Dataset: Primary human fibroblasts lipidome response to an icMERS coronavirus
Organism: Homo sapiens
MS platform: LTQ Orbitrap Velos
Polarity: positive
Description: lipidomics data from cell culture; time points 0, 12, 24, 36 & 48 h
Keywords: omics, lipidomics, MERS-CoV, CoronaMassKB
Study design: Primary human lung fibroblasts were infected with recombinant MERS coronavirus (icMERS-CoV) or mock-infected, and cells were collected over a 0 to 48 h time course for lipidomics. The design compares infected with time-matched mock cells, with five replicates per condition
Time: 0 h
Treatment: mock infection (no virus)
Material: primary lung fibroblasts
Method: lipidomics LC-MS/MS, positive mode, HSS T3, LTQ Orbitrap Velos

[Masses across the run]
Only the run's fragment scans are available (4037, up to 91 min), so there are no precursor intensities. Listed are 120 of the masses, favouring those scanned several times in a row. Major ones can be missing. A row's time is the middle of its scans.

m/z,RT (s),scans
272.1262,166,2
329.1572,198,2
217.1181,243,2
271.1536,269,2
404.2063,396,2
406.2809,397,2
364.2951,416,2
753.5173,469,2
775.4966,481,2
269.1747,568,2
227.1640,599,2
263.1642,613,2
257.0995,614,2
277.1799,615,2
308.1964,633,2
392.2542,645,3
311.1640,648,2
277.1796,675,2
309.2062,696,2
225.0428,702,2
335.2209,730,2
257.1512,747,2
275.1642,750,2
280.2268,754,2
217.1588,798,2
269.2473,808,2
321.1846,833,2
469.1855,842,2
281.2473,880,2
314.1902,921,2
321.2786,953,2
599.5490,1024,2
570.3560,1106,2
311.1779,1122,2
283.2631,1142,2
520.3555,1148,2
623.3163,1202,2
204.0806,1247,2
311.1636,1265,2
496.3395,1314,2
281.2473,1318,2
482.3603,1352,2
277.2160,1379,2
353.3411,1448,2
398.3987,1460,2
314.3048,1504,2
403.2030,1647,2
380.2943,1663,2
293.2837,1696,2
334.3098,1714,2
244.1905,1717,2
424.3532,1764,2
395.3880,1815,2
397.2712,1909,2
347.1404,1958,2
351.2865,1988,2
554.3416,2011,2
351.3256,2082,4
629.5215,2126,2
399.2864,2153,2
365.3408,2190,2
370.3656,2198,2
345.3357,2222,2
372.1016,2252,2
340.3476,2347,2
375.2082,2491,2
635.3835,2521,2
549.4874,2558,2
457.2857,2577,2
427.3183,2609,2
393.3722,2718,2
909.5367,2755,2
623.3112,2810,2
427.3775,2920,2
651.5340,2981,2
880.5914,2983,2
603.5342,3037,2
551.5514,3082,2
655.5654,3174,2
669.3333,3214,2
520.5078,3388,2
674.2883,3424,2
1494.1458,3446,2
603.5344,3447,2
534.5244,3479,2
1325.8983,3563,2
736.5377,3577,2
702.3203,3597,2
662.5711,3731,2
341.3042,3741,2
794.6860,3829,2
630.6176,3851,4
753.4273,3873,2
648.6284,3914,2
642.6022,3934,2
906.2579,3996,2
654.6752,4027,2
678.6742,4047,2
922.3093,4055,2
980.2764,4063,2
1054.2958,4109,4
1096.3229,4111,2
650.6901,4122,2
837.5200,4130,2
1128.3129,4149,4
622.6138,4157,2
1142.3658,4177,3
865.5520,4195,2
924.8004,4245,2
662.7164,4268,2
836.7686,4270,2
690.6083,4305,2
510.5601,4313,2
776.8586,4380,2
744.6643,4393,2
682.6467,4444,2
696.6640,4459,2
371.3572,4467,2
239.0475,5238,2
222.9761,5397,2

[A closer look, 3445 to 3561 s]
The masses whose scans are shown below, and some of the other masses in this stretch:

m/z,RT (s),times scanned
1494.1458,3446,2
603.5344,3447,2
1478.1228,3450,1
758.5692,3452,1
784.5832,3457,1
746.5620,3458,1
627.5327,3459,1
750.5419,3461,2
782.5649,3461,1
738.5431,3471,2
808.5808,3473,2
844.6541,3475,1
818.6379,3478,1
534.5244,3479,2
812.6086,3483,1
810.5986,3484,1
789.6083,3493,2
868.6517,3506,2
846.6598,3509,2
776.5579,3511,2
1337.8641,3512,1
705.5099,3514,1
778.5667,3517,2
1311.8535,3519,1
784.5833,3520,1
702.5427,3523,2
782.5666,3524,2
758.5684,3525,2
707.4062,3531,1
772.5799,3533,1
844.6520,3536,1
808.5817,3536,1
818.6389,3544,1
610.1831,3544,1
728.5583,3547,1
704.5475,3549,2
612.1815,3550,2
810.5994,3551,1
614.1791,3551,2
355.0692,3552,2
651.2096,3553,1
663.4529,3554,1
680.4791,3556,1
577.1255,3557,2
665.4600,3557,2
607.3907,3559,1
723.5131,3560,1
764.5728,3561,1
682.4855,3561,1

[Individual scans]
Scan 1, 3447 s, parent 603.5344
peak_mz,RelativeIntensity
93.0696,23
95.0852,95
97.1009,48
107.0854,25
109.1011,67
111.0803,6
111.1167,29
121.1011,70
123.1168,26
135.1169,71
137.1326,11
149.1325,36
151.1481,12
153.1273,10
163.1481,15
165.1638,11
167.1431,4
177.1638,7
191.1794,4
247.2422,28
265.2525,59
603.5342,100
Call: Likely formula C39H72O5 ([M+H-H2O]+, ion C39H71O4+). (p = 0.96). Likely class: Glycerolipids.
Peak assignments:
  m/z 93.0696 C7H9+
  m/z 95.0852 C7H11+
  m/z 97.1009 C7H13+
  m/z 107.0854 C8H11+
  m/z 109.1011 C8H13+
  m/z 111.0803 C7H11O+
  m/z 111.1167 C8H15+
  m/z 121.1011 C9H13+
  m/z 123.1168 C9H15+
  m/z 135.1169 C10H15+
  m/z 137.1326 C10H17+
  m/z 149.1325 C11H17+
  m/z 151.1481 C11H19+
  m/z 153.1273 C10H17O+
  m/z 163.1481 C12H19+
  m/z 165.1638 C12H21+
  m/z 167.1431 C11H19O+
  m/z 177.1638 C13H21+
  m/z 191.1794 C14H23+
  m/z 247.2422 C18H31+
  m/z 265.2525 C18H33O+
  m/z 603.5342 C39H71O4+ precursor

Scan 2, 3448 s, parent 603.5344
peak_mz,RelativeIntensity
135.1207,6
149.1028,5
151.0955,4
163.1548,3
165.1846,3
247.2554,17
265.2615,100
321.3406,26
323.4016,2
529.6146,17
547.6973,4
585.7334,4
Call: Best ion formula, uncertain: C39H71O4+.

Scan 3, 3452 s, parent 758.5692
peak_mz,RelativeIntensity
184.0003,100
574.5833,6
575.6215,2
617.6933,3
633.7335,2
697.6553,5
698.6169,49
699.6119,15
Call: Likely formula C42H80NO8P ([M+H]+, ion C42H81NO8P+). (p = 0.79). Likely class: Glycerophospholipids.
Peak assignments:
  m/z 184.0003 C3H7NO6P+

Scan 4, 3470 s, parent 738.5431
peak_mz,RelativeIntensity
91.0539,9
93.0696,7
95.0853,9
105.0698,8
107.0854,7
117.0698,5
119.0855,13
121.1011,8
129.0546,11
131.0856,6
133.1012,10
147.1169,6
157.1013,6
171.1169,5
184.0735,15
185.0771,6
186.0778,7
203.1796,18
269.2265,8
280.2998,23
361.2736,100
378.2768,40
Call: Composition C42H77NO7P+; not identified further. (p = 1.00). Likely class: Glycerophospholipids.
Peak assignments:
  m/z 91.0539 C7H7+
  m/z 93.0696 C7H9+
  m/z 95.0853 C7H11+
  m/z 105.0698 C8H9+
  m/z 107.0854 C8H11+
  m/z 117.0698 C9H9+
  m/z 119.0855 C9H11+
  m/z 121.1011 C9H13+
  m/z 129.0546 C6H9O3+
  m/z 131.0856 C10H11+
  m/z 133.1012 C10H13+
  m/z 147.1169 C11H15+
  m/z 157.1013 C12H13+
  m/z 171.1169 C13H15+
  m/z 184.0735 C5H15NO4P+
  m/z 203.1796 C15H23+
  m/z 269.2265 C20H29+
  m/z 280.2998 C19H38N+
  m/z 361.2736 C23H37O3+
  m/z 378.2768 C19H41NO4P+

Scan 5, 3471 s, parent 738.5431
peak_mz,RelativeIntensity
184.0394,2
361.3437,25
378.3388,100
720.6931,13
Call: Composition C42H77NO7P+; not identified further. This scan alone may not settle the call.

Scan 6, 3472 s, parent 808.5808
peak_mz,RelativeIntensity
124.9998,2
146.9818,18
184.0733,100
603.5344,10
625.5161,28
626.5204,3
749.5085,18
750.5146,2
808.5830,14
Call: Best ion formula, uncertain: C44H84NNaO8P+. (p = 0.75). Likely class: Glycerophospholipids. This scan alone may not settle the call.
Peak assignments:
  m/z 146.9818 C2H5NaO4P+
  m/z 603.5344 C39H71O4+
  m/z 749.5085 C41H75NaO8P+ (loss of C3H9N)
  m/z 808.5830 C44H84NNaO8P+ precursor

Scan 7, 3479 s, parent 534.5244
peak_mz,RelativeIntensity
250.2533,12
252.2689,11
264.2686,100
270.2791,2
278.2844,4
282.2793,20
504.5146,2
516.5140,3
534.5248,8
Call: Level 3: Cer 18:1;O2/17:0 | C35H69NO3 | [M+H-H2O]+.
Peak assignments:
  m/z 250.2533 C17H32N+
  m/z 252.2689 C17H34N+
  m/z 264.2686 C18H34N+
  m/z 282.2793 C18H36NO+
  m/z 534.5248 C35H68NO2+ precursor

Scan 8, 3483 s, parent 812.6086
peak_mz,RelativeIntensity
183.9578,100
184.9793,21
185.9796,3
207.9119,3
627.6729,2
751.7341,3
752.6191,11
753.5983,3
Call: Best ion formula, uncertain: C46H85NO8P+. What was isolated is the M+2 isotope of that ion.

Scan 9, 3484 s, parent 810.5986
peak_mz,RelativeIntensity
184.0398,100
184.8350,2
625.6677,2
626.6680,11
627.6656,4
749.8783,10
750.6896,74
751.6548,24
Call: Best ion formula, uncertain: C46H85NO8P+. This scan alone may not settle the call. Much of the strong signal is not assigned to this ion.

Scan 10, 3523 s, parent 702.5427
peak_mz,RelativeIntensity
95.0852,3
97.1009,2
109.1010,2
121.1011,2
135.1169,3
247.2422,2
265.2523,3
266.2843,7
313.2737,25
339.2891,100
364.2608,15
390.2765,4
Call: Likely formula C39H76NO7P ([M+H]+, ion C39H77NO7P+). (p = 0.98). Likely class: Glycerophospholipids.
Peak assignments:
  m/z 266.2843 C18H36N+
  m/z 313.2737 C19H37O3+
  m/z 339.2891 C21H39O3+
  m/z 364.2608 C18H39NO4P+

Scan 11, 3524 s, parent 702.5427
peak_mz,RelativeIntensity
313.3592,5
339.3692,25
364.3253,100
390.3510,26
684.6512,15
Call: Best ion formula, uncertain: C39H77NO7P+. (p = 0.65)

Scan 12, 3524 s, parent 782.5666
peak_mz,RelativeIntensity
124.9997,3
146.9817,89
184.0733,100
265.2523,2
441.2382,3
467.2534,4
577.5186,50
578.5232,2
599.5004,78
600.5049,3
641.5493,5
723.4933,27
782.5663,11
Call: Composition C42H82NNaO8P+; not identified further. (p = 0.97). Likely class: Glycerophospholipids.
Peak assignments:
  m/z 146.9817 C2H5NaO4P+
  m/z 467.2534 C23H41NaO6P+
  m/z 641.5493 C40H74NaO4+
  m/z 723.4933 C39H73NaO8P+ (loss of C3H9N)
  m/z 782.5663 C42H82NNaO8P+ precursor

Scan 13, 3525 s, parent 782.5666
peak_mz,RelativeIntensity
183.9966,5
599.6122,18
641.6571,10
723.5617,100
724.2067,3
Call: Composition C42H82NNaO8P+; not identified further. This scan alone may not settle the call.

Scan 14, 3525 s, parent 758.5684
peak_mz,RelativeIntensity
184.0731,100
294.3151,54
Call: [M+H]+ of PC 34:2, C42H80NO8P. (p = 0.95).
Peak assignments:
  m/z 184.0731 C5H15NO4P+
  m/z 294.3151 C20H40N+

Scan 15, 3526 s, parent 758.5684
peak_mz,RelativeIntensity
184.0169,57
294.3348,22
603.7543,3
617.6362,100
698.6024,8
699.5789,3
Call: Best ion formula, uncertain: C42H81NO8P+. Much of the strong signal is not assigned to this ion.

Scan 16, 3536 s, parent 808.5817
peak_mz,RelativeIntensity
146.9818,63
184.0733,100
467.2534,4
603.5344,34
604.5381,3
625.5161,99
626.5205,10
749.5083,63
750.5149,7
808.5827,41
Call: Best ion formula, uncertain: C44H84NNaO8P+. (p = 0.71). Likely class: Glycerophospholipids. This scan alone may not settle the call.
Peak assignments:
  m/z 146.9818 C2H5NaO4P+
  m/z 467.2534 C23H41NaO6P+
  m/z 603.5344 C39H71O4+
  m/z 749.5083 C41H75NaO8P+ (loss of C3H9N)
  m/z 808.5827 C44H84NNaO8P+ precursor

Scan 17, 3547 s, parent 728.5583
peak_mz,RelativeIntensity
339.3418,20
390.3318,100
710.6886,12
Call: Best ion formula, uncertain: C41H79NO7P+.

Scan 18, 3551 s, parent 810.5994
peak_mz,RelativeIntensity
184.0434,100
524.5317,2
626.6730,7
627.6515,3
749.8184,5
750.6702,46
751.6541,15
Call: Best ion formula, uncertain: C46H85NO8P+. (p = 0.85) Likely class: Glycerophospholipids. This scan alone may not settle the call.

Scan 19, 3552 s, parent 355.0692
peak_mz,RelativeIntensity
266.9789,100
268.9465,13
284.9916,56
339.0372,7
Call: Reads as inorganic or metal-containing ion. (p = 0.80)

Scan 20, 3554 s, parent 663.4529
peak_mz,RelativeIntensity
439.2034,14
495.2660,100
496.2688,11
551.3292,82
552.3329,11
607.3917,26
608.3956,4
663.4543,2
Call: Likely Tris(2,4-di-tert-butylphenyl)phosphate, CC(C)(C)c1ccc(OP(=O)(Oc2ccc(C(C)(C)C)cc2C(C)(C)C)Oc2ccc(C(C)(C)C)cc2C(C)(C)C)c(C(C)(C)C)c1 or a close isomer (C42H63O4P, [M+H]+). (p = 0.75). Likely class: Organic phosphoric acids and derivatives.
Peak assignments:
  m/z 439.2034 C26H32O4P+
  m/z 495.2660 C30H40O4P+
  m/z 551.3292 C34H48O4P+
  m/z 607.3917 C38H56O4P+ (loss of C4H8)
  m/z 663.4543 C42H64O4P+ precursor
Chance of each structure for C42H63O4P [M+H]+:
  42% Tris(2,4-di-tert-butylphenyl)phosphate, CC(C)(C)c1ccc(OP(=O)(Oc2ccc(C(C)(C)C)cc2C(C)(C)C)Oc2ccc(C(C)(C)C)cc2C(C)(C)C)c(C(C)(C)C)c1
  58% none of these

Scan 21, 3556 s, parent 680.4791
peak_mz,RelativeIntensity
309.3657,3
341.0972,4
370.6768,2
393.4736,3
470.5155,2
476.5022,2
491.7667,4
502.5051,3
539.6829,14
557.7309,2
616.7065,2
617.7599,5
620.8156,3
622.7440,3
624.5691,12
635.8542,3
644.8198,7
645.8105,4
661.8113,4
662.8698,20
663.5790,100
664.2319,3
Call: Best ion formula, uncertain: C42H67NO4P+. Another ion of the same compound would help confirm this. Much of the strong signal is not assigned to this ion.

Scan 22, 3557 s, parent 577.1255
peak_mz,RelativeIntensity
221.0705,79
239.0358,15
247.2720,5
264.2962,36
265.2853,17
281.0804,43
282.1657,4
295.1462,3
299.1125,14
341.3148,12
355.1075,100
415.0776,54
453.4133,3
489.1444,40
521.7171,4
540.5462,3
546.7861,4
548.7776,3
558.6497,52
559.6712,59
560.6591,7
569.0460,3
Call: Reads as siloxane background ion. This scan alone may not settle the call. (p = 0.93)

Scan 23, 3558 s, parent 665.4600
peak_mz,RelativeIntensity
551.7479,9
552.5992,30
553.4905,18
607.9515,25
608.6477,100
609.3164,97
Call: Best ion formula, uncertain: C42H64O4P+. What was isolated is the M+2 isotope of that ion.

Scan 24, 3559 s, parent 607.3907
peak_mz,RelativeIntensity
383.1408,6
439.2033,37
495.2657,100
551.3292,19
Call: Likely formula C38H55O4P ([M+H]+, ion C38H56O4P+). (p = 0.88). Likely class: Organic phosphoric acids and derivatives.
Peak assignments:
  m/z 383.1408 C22H24O4P+
  m/z 439.2033 C26H32O4P+
  m/z 495.2657 C30H40O4P+
  m/z 551.3292 C34H48O4P+ (loss of C4H8)
Chance of each structure for C38H55O4P [M+H]+:
  16% CC(C)(C)c1ccc(OP(=O)(Oc2ccc(C(C)(C)C)cc2C(C)(C)C)Oc2ccc(C(C)(C)C)cc2C(C)(C)C)cc1 (in silico)
  4% (2-tert-butylphenyl) bis(2,4-ditert-butylphenyl) phosphate, CC(C)(C)c1ccc(OP(=O)(Oc2ccccc2C(C)(C)C)Oc2ccc(C(C)(C)C)cc2C(C)(C)C)c(C(C)(C)C)c1
  80% none of these

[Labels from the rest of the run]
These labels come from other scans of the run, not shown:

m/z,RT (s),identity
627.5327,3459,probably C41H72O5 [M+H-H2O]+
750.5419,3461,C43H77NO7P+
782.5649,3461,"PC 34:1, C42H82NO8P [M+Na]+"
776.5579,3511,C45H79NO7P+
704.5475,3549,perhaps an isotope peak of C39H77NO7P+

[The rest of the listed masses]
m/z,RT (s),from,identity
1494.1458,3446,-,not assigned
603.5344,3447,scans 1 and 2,probably C39H72O5 [M+H-H2O]+
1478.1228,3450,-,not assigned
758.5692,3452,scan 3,probably C42H80NO8P [M+H]+
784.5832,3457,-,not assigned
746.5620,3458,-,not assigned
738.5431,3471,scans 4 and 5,C42H77NO7P+
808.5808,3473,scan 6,tentatively C44H84NNaO8P+
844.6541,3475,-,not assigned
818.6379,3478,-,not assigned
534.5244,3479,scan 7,"Cer 18:1;O2/17:0, C35H69NO3 [M+H-H2O]+"
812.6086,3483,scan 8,perhaps an isotope peak of C46H85NO8P+
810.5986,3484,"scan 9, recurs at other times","tentatively C46H85NO8P+ (the spectrum may be mixed) (perhaps background, or a peak's tail)"
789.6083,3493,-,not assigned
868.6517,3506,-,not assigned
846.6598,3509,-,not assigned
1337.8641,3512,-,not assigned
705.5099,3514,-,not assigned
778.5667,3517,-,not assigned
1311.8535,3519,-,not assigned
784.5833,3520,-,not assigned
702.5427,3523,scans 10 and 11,probably C39H76NO7P [M+H]+
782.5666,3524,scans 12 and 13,C42H82NNaO8P+
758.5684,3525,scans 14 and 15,"PC 34:2, C42H80NO8P [M+H]+"
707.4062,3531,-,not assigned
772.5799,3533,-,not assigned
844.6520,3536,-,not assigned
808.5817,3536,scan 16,tentatively C44H84NNaO8P+
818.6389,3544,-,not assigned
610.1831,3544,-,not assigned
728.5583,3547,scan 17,tentatively C41H79NO7P+
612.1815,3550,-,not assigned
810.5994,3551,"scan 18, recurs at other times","tentatively C46H85NO8P+ (perhaps background, or a peak's tail)"
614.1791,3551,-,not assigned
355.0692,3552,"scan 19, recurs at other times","probably an inorganic or metal-containing ion (perhaps background, or a peak's tail)"
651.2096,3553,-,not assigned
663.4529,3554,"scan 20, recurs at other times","likely Tris(2,4-di-tert-butylphenyl)phosphate or an isomer, C42H63O4P [M+H]+, usually a lab contaminant (perhaps background, or a peak's tail)"
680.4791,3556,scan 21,tentatively C42H67NO4P+ (the spectrum may be mixed)
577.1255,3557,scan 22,probably a siloxane background ion
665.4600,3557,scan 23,perhaps an isotope peak of C42H64O4P+
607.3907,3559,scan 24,probably C38H55O4P [M+H]+
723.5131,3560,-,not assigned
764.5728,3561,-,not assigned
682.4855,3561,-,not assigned